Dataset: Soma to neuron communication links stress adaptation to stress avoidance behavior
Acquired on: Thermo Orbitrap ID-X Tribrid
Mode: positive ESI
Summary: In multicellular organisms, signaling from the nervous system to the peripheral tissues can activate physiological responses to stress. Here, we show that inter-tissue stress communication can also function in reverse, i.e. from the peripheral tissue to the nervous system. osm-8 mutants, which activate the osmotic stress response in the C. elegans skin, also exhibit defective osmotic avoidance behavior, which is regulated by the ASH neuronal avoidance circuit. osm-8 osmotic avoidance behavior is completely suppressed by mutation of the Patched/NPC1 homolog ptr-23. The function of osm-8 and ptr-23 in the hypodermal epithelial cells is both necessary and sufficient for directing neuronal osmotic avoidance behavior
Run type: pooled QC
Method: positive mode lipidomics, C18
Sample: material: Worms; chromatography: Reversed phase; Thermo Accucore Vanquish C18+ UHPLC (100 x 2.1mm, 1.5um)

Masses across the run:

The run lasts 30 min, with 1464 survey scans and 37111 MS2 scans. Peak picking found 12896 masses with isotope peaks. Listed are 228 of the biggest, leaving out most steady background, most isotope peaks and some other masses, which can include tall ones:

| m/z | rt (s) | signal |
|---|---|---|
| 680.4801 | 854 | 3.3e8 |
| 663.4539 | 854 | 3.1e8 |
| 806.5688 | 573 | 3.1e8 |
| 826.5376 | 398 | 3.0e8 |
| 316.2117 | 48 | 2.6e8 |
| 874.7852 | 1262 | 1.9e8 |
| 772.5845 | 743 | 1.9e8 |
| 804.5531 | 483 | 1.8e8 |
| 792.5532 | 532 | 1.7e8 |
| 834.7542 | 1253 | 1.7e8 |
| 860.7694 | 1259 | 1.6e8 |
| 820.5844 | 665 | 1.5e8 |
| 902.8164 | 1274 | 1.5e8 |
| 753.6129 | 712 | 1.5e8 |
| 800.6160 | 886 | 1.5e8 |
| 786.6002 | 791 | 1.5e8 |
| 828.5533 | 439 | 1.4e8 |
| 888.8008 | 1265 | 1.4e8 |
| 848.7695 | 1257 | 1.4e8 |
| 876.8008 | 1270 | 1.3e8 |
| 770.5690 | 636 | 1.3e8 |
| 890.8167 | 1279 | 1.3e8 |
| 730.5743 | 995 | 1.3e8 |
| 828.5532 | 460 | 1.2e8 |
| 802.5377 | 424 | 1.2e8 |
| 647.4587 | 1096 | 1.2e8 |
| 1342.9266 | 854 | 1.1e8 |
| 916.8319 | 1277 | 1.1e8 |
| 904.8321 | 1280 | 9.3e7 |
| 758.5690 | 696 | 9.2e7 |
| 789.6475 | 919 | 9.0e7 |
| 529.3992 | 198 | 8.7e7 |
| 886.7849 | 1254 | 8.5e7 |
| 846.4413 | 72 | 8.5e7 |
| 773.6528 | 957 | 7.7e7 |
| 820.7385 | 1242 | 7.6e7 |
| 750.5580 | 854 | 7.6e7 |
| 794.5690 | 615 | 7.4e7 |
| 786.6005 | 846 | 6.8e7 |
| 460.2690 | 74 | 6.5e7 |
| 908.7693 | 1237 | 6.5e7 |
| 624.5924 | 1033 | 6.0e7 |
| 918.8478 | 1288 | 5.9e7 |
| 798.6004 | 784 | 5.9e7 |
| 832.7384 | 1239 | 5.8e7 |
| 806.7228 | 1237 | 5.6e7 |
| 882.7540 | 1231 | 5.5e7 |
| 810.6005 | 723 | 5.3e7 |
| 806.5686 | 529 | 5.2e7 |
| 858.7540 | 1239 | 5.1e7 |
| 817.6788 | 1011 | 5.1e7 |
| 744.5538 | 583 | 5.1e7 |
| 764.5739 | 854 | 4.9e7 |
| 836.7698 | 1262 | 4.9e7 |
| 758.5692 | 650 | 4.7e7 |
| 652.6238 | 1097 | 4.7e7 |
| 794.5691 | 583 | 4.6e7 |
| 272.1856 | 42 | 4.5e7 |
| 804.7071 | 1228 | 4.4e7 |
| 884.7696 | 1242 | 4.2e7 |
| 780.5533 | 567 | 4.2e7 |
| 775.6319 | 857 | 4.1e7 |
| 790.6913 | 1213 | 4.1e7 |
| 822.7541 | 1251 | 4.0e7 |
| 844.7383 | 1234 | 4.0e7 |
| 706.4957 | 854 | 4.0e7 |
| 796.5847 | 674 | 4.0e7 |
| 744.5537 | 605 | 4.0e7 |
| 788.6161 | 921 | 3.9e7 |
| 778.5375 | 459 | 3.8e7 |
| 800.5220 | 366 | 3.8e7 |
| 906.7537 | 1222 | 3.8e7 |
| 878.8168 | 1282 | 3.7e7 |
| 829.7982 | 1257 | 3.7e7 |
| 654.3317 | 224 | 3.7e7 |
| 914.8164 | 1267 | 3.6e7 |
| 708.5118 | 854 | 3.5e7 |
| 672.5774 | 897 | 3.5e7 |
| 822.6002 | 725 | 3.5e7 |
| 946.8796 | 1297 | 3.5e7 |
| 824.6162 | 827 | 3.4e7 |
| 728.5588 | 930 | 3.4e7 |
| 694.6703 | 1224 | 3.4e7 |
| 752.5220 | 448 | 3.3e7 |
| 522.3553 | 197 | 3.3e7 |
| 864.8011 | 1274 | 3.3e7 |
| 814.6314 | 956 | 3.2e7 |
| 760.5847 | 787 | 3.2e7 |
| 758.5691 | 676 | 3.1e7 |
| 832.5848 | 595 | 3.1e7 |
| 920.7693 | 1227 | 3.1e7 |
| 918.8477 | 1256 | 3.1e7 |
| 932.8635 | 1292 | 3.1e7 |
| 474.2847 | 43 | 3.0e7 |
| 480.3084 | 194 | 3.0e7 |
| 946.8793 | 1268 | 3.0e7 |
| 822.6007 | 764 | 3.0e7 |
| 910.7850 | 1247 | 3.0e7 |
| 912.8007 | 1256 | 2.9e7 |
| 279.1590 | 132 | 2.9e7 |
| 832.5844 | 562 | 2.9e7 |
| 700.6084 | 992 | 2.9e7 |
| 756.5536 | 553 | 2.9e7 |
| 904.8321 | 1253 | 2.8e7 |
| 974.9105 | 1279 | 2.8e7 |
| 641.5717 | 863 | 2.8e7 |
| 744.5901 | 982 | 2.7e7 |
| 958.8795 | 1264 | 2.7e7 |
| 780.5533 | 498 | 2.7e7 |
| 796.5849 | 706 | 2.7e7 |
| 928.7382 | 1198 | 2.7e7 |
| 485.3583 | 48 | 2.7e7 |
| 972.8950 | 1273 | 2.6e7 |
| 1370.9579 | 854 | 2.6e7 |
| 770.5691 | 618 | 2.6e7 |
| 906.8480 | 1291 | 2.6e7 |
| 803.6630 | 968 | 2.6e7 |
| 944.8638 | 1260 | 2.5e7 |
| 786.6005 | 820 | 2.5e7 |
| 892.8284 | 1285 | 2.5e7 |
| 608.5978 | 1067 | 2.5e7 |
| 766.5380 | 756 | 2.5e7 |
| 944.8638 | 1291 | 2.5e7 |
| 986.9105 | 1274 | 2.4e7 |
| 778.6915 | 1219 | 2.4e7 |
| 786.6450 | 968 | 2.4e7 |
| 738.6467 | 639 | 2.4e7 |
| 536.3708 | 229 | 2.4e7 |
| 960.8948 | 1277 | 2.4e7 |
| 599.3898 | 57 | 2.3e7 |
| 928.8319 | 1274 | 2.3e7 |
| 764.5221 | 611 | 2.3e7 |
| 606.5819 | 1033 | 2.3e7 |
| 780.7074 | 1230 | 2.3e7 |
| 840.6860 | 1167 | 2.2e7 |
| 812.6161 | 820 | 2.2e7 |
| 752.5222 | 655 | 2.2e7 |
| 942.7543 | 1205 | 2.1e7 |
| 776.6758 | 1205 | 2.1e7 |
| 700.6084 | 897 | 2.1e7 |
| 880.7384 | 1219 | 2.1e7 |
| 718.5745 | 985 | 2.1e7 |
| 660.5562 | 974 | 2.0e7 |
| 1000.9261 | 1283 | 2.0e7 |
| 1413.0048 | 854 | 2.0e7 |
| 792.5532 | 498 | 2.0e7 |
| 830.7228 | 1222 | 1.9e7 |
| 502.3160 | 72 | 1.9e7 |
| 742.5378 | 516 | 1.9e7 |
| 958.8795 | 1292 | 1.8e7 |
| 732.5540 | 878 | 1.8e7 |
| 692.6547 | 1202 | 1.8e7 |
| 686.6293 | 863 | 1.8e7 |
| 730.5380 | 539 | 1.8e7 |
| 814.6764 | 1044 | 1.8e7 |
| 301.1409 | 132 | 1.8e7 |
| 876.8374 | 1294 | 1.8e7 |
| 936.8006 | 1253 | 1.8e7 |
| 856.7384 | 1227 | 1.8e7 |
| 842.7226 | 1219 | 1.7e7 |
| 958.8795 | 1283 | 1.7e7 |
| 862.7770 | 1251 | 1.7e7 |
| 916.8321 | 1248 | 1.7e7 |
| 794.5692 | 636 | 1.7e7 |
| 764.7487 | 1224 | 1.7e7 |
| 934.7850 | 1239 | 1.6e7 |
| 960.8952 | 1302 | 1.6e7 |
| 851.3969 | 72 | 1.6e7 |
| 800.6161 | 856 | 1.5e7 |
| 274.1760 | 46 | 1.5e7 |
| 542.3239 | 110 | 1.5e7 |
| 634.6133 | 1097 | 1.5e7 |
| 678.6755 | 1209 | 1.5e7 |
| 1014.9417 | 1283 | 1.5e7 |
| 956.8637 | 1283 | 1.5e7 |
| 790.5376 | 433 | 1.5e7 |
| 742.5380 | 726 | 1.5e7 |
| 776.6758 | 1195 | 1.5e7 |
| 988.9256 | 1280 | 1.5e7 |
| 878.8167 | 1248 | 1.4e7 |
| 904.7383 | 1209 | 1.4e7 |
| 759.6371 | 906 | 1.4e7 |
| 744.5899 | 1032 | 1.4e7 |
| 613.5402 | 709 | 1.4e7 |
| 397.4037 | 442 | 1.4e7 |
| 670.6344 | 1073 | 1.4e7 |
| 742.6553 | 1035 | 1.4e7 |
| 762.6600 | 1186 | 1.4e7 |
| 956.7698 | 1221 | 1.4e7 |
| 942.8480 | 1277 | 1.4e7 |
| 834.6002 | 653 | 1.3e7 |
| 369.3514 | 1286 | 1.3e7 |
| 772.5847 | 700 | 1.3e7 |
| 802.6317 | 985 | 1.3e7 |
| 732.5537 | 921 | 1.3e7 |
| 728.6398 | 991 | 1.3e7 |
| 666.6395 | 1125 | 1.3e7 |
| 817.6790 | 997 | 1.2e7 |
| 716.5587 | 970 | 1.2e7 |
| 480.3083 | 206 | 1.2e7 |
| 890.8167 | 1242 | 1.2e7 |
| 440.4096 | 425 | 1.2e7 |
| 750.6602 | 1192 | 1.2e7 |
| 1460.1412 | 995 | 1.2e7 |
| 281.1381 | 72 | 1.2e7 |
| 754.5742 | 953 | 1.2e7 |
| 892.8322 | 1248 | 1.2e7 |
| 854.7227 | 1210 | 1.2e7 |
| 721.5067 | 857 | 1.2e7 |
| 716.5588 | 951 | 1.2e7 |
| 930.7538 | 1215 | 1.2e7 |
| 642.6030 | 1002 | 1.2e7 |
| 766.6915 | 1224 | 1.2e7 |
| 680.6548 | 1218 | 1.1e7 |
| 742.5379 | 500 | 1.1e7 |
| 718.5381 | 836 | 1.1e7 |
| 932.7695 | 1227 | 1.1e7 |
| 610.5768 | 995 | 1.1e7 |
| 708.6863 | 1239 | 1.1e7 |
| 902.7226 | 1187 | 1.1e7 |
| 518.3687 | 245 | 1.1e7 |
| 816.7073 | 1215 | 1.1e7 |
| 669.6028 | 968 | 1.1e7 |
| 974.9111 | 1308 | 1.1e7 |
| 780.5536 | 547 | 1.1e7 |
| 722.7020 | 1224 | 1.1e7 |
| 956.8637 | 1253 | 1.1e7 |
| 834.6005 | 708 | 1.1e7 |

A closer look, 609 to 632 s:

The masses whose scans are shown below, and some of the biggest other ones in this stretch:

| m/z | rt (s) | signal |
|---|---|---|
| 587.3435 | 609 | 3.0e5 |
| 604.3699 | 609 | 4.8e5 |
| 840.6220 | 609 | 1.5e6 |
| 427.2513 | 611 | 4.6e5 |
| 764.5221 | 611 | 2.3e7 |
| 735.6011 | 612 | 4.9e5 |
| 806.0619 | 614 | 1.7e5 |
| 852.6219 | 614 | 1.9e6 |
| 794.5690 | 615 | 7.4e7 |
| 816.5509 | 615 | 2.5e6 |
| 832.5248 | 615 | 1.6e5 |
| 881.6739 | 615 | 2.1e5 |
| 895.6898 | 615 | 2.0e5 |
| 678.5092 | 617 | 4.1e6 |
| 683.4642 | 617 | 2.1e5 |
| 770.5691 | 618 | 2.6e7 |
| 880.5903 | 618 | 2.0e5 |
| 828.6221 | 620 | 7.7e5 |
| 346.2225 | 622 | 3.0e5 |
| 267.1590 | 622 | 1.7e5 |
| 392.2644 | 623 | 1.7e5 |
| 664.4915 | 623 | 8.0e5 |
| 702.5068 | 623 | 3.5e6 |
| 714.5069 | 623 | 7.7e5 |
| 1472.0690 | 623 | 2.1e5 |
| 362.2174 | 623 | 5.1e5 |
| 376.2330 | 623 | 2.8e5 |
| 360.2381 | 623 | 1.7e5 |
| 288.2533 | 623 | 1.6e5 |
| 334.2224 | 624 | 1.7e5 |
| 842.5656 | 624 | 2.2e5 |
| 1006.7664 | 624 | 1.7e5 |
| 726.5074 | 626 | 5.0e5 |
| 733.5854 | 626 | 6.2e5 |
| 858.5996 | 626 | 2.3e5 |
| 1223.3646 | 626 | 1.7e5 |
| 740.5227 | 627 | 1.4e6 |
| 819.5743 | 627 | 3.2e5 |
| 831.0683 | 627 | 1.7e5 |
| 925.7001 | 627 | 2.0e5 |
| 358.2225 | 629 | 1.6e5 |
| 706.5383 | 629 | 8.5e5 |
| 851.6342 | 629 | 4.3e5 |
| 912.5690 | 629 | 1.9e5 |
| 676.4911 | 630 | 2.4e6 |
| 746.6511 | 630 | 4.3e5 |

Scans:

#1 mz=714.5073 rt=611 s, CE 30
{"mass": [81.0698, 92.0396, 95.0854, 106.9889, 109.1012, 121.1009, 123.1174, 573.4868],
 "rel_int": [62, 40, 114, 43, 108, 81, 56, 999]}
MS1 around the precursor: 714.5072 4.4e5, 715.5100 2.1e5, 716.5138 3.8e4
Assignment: Fragments are those of a phosphatidylethanolamine. Mass fits PE 34:3, C39H72NO8P, as [M+H]+.
Annotated peaks:
- 81.0698 = C6H9+
- 95.0854 = C7H11+
- 106.9889 = C2H4O3P+
- 109.1012 = C8H13+
- 121.1009 = C9H13+
- 123.1174 = C9H15+
- 573.4868 = C37H65O4+ loss of C2H8NO4P

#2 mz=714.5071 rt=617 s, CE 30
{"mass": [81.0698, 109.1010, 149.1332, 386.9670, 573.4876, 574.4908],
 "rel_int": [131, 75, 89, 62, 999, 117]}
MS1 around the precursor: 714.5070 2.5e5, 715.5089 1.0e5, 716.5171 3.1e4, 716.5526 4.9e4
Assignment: PE 34:3, C39H72NO8P, [M+H]+; phosphatidylethanolamine by its class-specific fragments.
Annotated peaks:
- 81.0698 = C6H9+
- 109.1010 = C8H13+
- 149.1332 = C11H17+
- 573.4876 = C37H65O4+ loss of C2H8NO4P

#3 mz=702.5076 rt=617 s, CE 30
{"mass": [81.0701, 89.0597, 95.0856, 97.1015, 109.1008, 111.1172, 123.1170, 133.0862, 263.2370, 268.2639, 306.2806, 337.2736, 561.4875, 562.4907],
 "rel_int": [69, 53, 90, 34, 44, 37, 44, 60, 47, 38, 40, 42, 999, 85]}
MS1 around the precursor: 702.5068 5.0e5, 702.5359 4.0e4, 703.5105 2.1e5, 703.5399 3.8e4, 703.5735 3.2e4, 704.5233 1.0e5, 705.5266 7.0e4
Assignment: Level 3: PE 33:2 | C38H72NO8P | [M+H]+.
Annotated peaks:
- 81.0701 = C6H9+
- 95.0856 = C7H11+
- 109.1008 = C8H13+
- 123.1170 = C9H15+
- 263.2370 = C18H31O+
- 337.2736 = C21H37O3+
- 561.4875 = C36H65O4+ loss of C2H8NO4P

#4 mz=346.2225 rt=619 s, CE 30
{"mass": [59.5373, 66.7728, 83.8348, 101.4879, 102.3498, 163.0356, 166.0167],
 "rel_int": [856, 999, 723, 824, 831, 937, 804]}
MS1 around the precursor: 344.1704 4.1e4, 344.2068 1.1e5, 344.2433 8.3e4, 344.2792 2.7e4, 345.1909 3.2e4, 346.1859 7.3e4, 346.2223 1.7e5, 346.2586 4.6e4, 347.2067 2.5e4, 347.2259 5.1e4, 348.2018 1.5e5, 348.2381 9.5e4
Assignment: Best ion formula, uncertain: C17H32NO6+. This scan alone may not settle the call. Some main peaks are unassigned, so the spectrum may be mixed.

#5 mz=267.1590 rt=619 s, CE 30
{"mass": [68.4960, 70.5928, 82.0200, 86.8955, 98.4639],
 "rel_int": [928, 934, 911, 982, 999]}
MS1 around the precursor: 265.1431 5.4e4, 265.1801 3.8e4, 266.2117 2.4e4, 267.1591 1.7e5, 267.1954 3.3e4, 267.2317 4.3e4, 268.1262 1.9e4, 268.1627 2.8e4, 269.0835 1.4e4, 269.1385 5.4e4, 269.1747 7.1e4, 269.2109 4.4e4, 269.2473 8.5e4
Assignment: The ion is C15H23O4+. This scan alone may not settle the call. Some main peaks are unassigned, so the spectrum may be mixed.

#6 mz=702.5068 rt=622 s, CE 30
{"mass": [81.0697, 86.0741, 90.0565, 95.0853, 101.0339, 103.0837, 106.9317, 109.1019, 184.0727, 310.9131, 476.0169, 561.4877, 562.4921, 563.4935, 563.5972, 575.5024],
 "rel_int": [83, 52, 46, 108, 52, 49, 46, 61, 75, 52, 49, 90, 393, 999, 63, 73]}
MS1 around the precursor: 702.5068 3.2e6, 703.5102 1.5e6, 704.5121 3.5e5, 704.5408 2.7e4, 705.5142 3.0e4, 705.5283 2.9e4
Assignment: The ion is C38H73NO8P+. Likely class: Glycerophospholipids.
Annotated peaks:
- 81.0697 = C6H9+
- 95.0853 = C7H11+
- 109.1019 = C8H13+
- 184.0727 = C5H15NO4P+
- 561.4877 = C36H65O4+ loss of C2H8NO4P
- 575.5024 = C37H67O4+ loss of CH6NO4P

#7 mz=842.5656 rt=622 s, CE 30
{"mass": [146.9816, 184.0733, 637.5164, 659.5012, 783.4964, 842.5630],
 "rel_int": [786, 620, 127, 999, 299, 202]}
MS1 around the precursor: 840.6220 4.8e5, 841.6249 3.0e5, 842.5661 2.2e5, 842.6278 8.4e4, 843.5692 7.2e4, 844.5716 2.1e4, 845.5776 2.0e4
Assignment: Ion C47H82NNaO8P+, likely [M+Na]+ of C47H82NO8P; structure open. Likely class: Glycerophospholipids. This scan alone may not settle the call.
Annotated peaks:
- 146.9816 = C2H5NaO4P+
- 842.5630 = precursor

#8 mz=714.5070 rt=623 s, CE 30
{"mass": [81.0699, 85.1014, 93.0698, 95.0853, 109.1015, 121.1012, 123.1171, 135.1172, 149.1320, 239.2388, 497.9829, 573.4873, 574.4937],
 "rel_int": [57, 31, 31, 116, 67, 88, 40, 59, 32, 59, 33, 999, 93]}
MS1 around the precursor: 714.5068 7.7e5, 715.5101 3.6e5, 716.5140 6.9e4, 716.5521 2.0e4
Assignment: PE 34:3, C39H72NO8P, [M+H]+; phosphatidylethanolamine by its class-specific fragments. Sum composition; the individual chains are not resolved.
Annotated peaks:
- 81.0699 = C6H9+
- 95.0853 = C7H11+
- 109.1015 = C8H13+
- 121.1012 = C9H13+
- 123.1171 = C9H15+
- 135.1172 = C10H15+
- 573.4873 = C37H65O4+ loss of C2H8NO4P

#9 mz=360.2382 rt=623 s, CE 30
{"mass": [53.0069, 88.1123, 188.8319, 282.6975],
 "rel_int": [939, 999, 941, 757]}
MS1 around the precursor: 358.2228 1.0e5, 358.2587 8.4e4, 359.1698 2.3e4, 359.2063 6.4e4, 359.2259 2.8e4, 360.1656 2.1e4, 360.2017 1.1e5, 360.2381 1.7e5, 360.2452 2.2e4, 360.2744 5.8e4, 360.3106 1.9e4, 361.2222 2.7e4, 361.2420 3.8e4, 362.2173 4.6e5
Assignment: Best ion formula, uncertain: C18H34NO6+. This scan alone may not settle the call. Some main peaks are unassigned, so the spectrum may be mixed. The spectrum may be mixed.

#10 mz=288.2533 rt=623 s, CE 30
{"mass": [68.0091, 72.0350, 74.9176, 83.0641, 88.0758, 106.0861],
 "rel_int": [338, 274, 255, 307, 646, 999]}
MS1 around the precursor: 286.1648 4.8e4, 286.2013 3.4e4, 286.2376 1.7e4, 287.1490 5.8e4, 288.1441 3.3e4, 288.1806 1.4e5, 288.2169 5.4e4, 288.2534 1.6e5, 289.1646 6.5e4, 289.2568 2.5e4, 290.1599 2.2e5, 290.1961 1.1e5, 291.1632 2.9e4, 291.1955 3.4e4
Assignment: [M+H]+ of C16H33NO3; a weak lead is Lauryl diethanolamide, CCCCCCCCCCCC(=O)N(CCO)CCO or something close to it. The spectrum may be mixed.
Annotated peaks:
- 88.0758 = C4H10NO+
- 106.0861 = C4H12NO2+ loss of C12H22O

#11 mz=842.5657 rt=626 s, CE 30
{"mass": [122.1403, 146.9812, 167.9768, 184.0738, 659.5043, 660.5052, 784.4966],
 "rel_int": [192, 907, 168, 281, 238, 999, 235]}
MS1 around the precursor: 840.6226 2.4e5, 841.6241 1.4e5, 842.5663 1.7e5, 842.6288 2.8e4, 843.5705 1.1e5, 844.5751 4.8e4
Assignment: Ion C47H82NNaO8P+, likely [M+Na]+ of C47H82NO8P; structure open. Likely class: Glycerophospholipids. This scan alone may not settle the call.
Annotated peaks:
- 146.9812 = C2H5NaO4P+

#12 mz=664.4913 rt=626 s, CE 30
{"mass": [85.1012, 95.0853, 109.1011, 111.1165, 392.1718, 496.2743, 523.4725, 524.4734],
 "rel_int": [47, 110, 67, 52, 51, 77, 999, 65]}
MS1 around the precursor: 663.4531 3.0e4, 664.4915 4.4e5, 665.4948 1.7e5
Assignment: phosphatidylethanolamine; PE 30:0; C35H70NO8P; [M+H]+.
Annotated peaks:
- 85.1012 = C6H13+
- 95.0853 = C7H11+
- 109.1011 = C8H13+
- 111.1165 = C8H15+
- 523.4725 = C33H63O4+ loss of C2H8NO4P

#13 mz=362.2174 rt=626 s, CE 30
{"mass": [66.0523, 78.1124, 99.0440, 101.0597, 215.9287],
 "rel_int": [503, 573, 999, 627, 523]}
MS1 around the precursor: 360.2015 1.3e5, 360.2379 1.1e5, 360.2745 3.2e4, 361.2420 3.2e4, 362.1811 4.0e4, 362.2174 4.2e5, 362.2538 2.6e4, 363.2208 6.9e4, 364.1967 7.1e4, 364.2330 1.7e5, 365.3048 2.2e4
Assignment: Best ion formula, uncertain: C17H32NO7+. This scan alone may not settle the call.
Structure candidates for C17H28O7 [M+NH4]+, most likely first:
- [6-oxo-6-(2-prop-2-enoyloxyethoxy)hexyl] 6-hydroxyhexanoate, C=CC(=O)OCCOC(=O)CCCCCOC(=O)CCCCCO: 28%
- none of these: 72%
Annotated peaks:
- 99.0440 = C5H7O2+
- 101.0597 = C5H9O2+

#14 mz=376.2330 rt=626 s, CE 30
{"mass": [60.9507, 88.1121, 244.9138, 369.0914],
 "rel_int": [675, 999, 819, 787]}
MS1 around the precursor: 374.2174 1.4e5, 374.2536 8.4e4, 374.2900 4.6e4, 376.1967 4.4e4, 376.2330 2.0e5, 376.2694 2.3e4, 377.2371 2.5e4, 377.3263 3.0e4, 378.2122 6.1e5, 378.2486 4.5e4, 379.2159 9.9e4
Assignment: Best ion formula, uncertain: C18H34NO7+. This scan alone may not settle the call. Some main peaks are unassigned, so the spectrum may be mixed.

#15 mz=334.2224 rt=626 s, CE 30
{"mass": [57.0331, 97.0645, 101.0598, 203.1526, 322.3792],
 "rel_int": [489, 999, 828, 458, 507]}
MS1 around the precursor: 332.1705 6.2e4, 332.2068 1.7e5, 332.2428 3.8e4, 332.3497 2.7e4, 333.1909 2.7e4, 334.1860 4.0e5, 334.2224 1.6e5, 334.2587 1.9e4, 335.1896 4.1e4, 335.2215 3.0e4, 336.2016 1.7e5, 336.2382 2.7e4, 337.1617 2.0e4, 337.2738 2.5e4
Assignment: Best ion formula, uncertain: C16H32NO6+. The spectrum may be mixed.
Annotated peaks:
- 57.0331 = C3H5O+
- 97.0645 = C6H9O+
- 101.0598 = C5H9O2+

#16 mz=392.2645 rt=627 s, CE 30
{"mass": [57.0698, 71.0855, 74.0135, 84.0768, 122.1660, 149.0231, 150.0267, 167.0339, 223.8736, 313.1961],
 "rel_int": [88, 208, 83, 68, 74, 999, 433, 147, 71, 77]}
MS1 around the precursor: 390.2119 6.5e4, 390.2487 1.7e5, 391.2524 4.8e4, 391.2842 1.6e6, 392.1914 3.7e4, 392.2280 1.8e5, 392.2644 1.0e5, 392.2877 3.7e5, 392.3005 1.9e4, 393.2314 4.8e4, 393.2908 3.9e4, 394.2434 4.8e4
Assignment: Fragments with one fitting formula: 71.0855 C5H11+, 57.0698 C4H9+. The spectrum may be mixed.

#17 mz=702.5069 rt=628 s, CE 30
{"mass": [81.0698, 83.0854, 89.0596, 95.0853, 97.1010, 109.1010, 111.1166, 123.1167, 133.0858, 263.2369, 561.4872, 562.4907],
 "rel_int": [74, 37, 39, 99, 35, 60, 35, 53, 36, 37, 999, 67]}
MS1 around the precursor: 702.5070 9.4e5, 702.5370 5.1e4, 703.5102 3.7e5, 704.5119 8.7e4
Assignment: PE 33:2, C38H72NO8P, [M+H]+; phosphatidylethanolamine by its class-specific fragments.
Annotated peaks:
- 81.0698 = C6H9+
- 95.0853 = C7H11+
- 109.1010 = C8H13+
- 123.1167 = C9H15+
- 561.4872 = C36H65O4+ loss of C2H8NO4P

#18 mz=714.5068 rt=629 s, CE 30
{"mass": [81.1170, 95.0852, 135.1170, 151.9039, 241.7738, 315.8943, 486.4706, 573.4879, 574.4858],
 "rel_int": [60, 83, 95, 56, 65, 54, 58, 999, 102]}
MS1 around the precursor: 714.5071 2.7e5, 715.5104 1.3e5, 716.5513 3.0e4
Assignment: Lipid: PE 34:3 (C39H72NO8P, [M+H]+). Sum composition; the individual chains are not resolved.
Annotated peaks:
- 95.0852 = C7H11+
- 135.1170 = C10H15+
- 573.4879 = C37H65O4+ loss of C2H8NO4P

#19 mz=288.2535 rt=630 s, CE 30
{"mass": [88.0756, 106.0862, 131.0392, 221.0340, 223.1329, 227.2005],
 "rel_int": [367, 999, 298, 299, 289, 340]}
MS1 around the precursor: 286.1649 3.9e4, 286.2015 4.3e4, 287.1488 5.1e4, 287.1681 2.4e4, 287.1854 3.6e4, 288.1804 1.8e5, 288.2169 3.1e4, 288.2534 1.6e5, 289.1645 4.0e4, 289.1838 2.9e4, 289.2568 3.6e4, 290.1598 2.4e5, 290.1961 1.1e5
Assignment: Lauryl diethanolamide, CCCCCCCCCCCC(=O)N(CCO)CCO or a close isomer (C16H33NO3, [M+H]+). Likely class: Fatty Acyls.
Structure candidates for C16H33NO3 [M+H]+, most likely first:
- Lauryl diethanolamide, CCCCCCCCCCCC(=O)N(CCO)CCO: 15%
- none of these: 85%
Annotated peaks:
- 88.0756 = C4H10NO+
- 106.0862 = C4H12NO2+ loss of C12H22O
- 227.2005 = C14H27O2+ loss of C2H7NO

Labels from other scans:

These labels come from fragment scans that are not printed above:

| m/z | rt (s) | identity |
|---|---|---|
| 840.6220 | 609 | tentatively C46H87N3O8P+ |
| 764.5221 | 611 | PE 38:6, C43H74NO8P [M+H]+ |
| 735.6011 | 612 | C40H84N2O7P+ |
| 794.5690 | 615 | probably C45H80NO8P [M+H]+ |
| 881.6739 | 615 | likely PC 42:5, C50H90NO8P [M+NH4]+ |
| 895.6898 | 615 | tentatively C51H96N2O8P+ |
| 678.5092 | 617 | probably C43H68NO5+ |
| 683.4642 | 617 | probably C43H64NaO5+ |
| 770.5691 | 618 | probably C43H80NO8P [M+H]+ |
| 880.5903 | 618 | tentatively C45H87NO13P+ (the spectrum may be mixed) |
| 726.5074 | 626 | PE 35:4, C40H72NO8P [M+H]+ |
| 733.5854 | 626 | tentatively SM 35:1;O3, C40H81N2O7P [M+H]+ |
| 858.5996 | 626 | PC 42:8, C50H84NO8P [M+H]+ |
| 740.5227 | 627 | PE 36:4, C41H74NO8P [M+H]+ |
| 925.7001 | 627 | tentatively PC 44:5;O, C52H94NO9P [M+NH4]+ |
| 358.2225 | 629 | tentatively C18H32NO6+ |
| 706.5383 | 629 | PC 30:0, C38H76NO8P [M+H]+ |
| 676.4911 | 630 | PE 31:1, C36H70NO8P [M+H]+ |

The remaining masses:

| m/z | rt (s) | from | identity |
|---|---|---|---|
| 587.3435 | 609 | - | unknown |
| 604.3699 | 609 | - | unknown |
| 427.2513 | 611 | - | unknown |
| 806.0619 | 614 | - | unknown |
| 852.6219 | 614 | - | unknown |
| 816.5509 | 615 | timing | probably [M+Na]+ of the molecule that gives 794.5690 (C45H80NO8P) |
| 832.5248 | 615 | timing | probably [M+K]+ of the molecule that gives 794.5690 (C45H80NO8P) |
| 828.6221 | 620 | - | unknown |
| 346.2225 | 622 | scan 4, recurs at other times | tentatively C17H32NO6+ (the spectrum may be mixed) (perhaps background, or a peak's tail) |
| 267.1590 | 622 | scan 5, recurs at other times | probably C15H23O4+ (the spectrum may be mixed) (perhaps background, or a peak's tail) |
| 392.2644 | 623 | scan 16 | unknown |
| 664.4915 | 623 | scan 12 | PE 30:0, C35H70NO8P [M+H]+ |
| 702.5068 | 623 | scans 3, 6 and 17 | PE 33:2, C38H72NO8P [M+H]+ |
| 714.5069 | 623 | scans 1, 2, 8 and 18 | PE 34:3, C39H72NO8P [M+H]+ |
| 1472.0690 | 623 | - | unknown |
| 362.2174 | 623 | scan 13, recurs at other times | tentatively C17H32NO7+ (perhaps background, or a peak's tail) |
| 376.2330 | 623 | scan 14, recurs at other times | tentatively C18H34NO7+ (the spectrum may be mixed) (perhaps background, or a peak's tail) |
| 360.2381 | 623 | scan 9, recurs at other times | tentatively C18H34NO6+ (the spectrum may be mixed) (perhaps background, or a peak's tail) |
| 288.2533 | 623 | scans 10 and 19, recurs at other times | Lauryl diethanolamide or an isomer, C16H33NO3 [M+H]+, usually a lab contaminant (perhaps background, or a peak's tail) |
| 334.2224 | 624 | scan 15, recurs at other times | tentatively C16H32NO6+ (the spectrum may be mixed) (perhaps background, or a peak's tail) |
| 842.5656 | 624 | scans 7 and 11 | probably C47H82NO8P [M+Na]+ |
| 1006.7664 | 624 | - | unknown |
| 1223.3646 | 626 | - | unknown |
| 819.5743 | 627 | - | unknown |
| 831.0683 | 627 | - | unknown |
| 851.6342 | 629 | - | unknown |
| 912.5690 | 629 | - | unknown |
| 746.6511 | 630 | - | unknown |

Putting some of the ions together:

- At 615 s, 3 masses probably come from one molecule, C45H80NO8P: 794.5690 [M+H]+, 816.5509 [M+Na]+ and 832.5248 [M+K]+.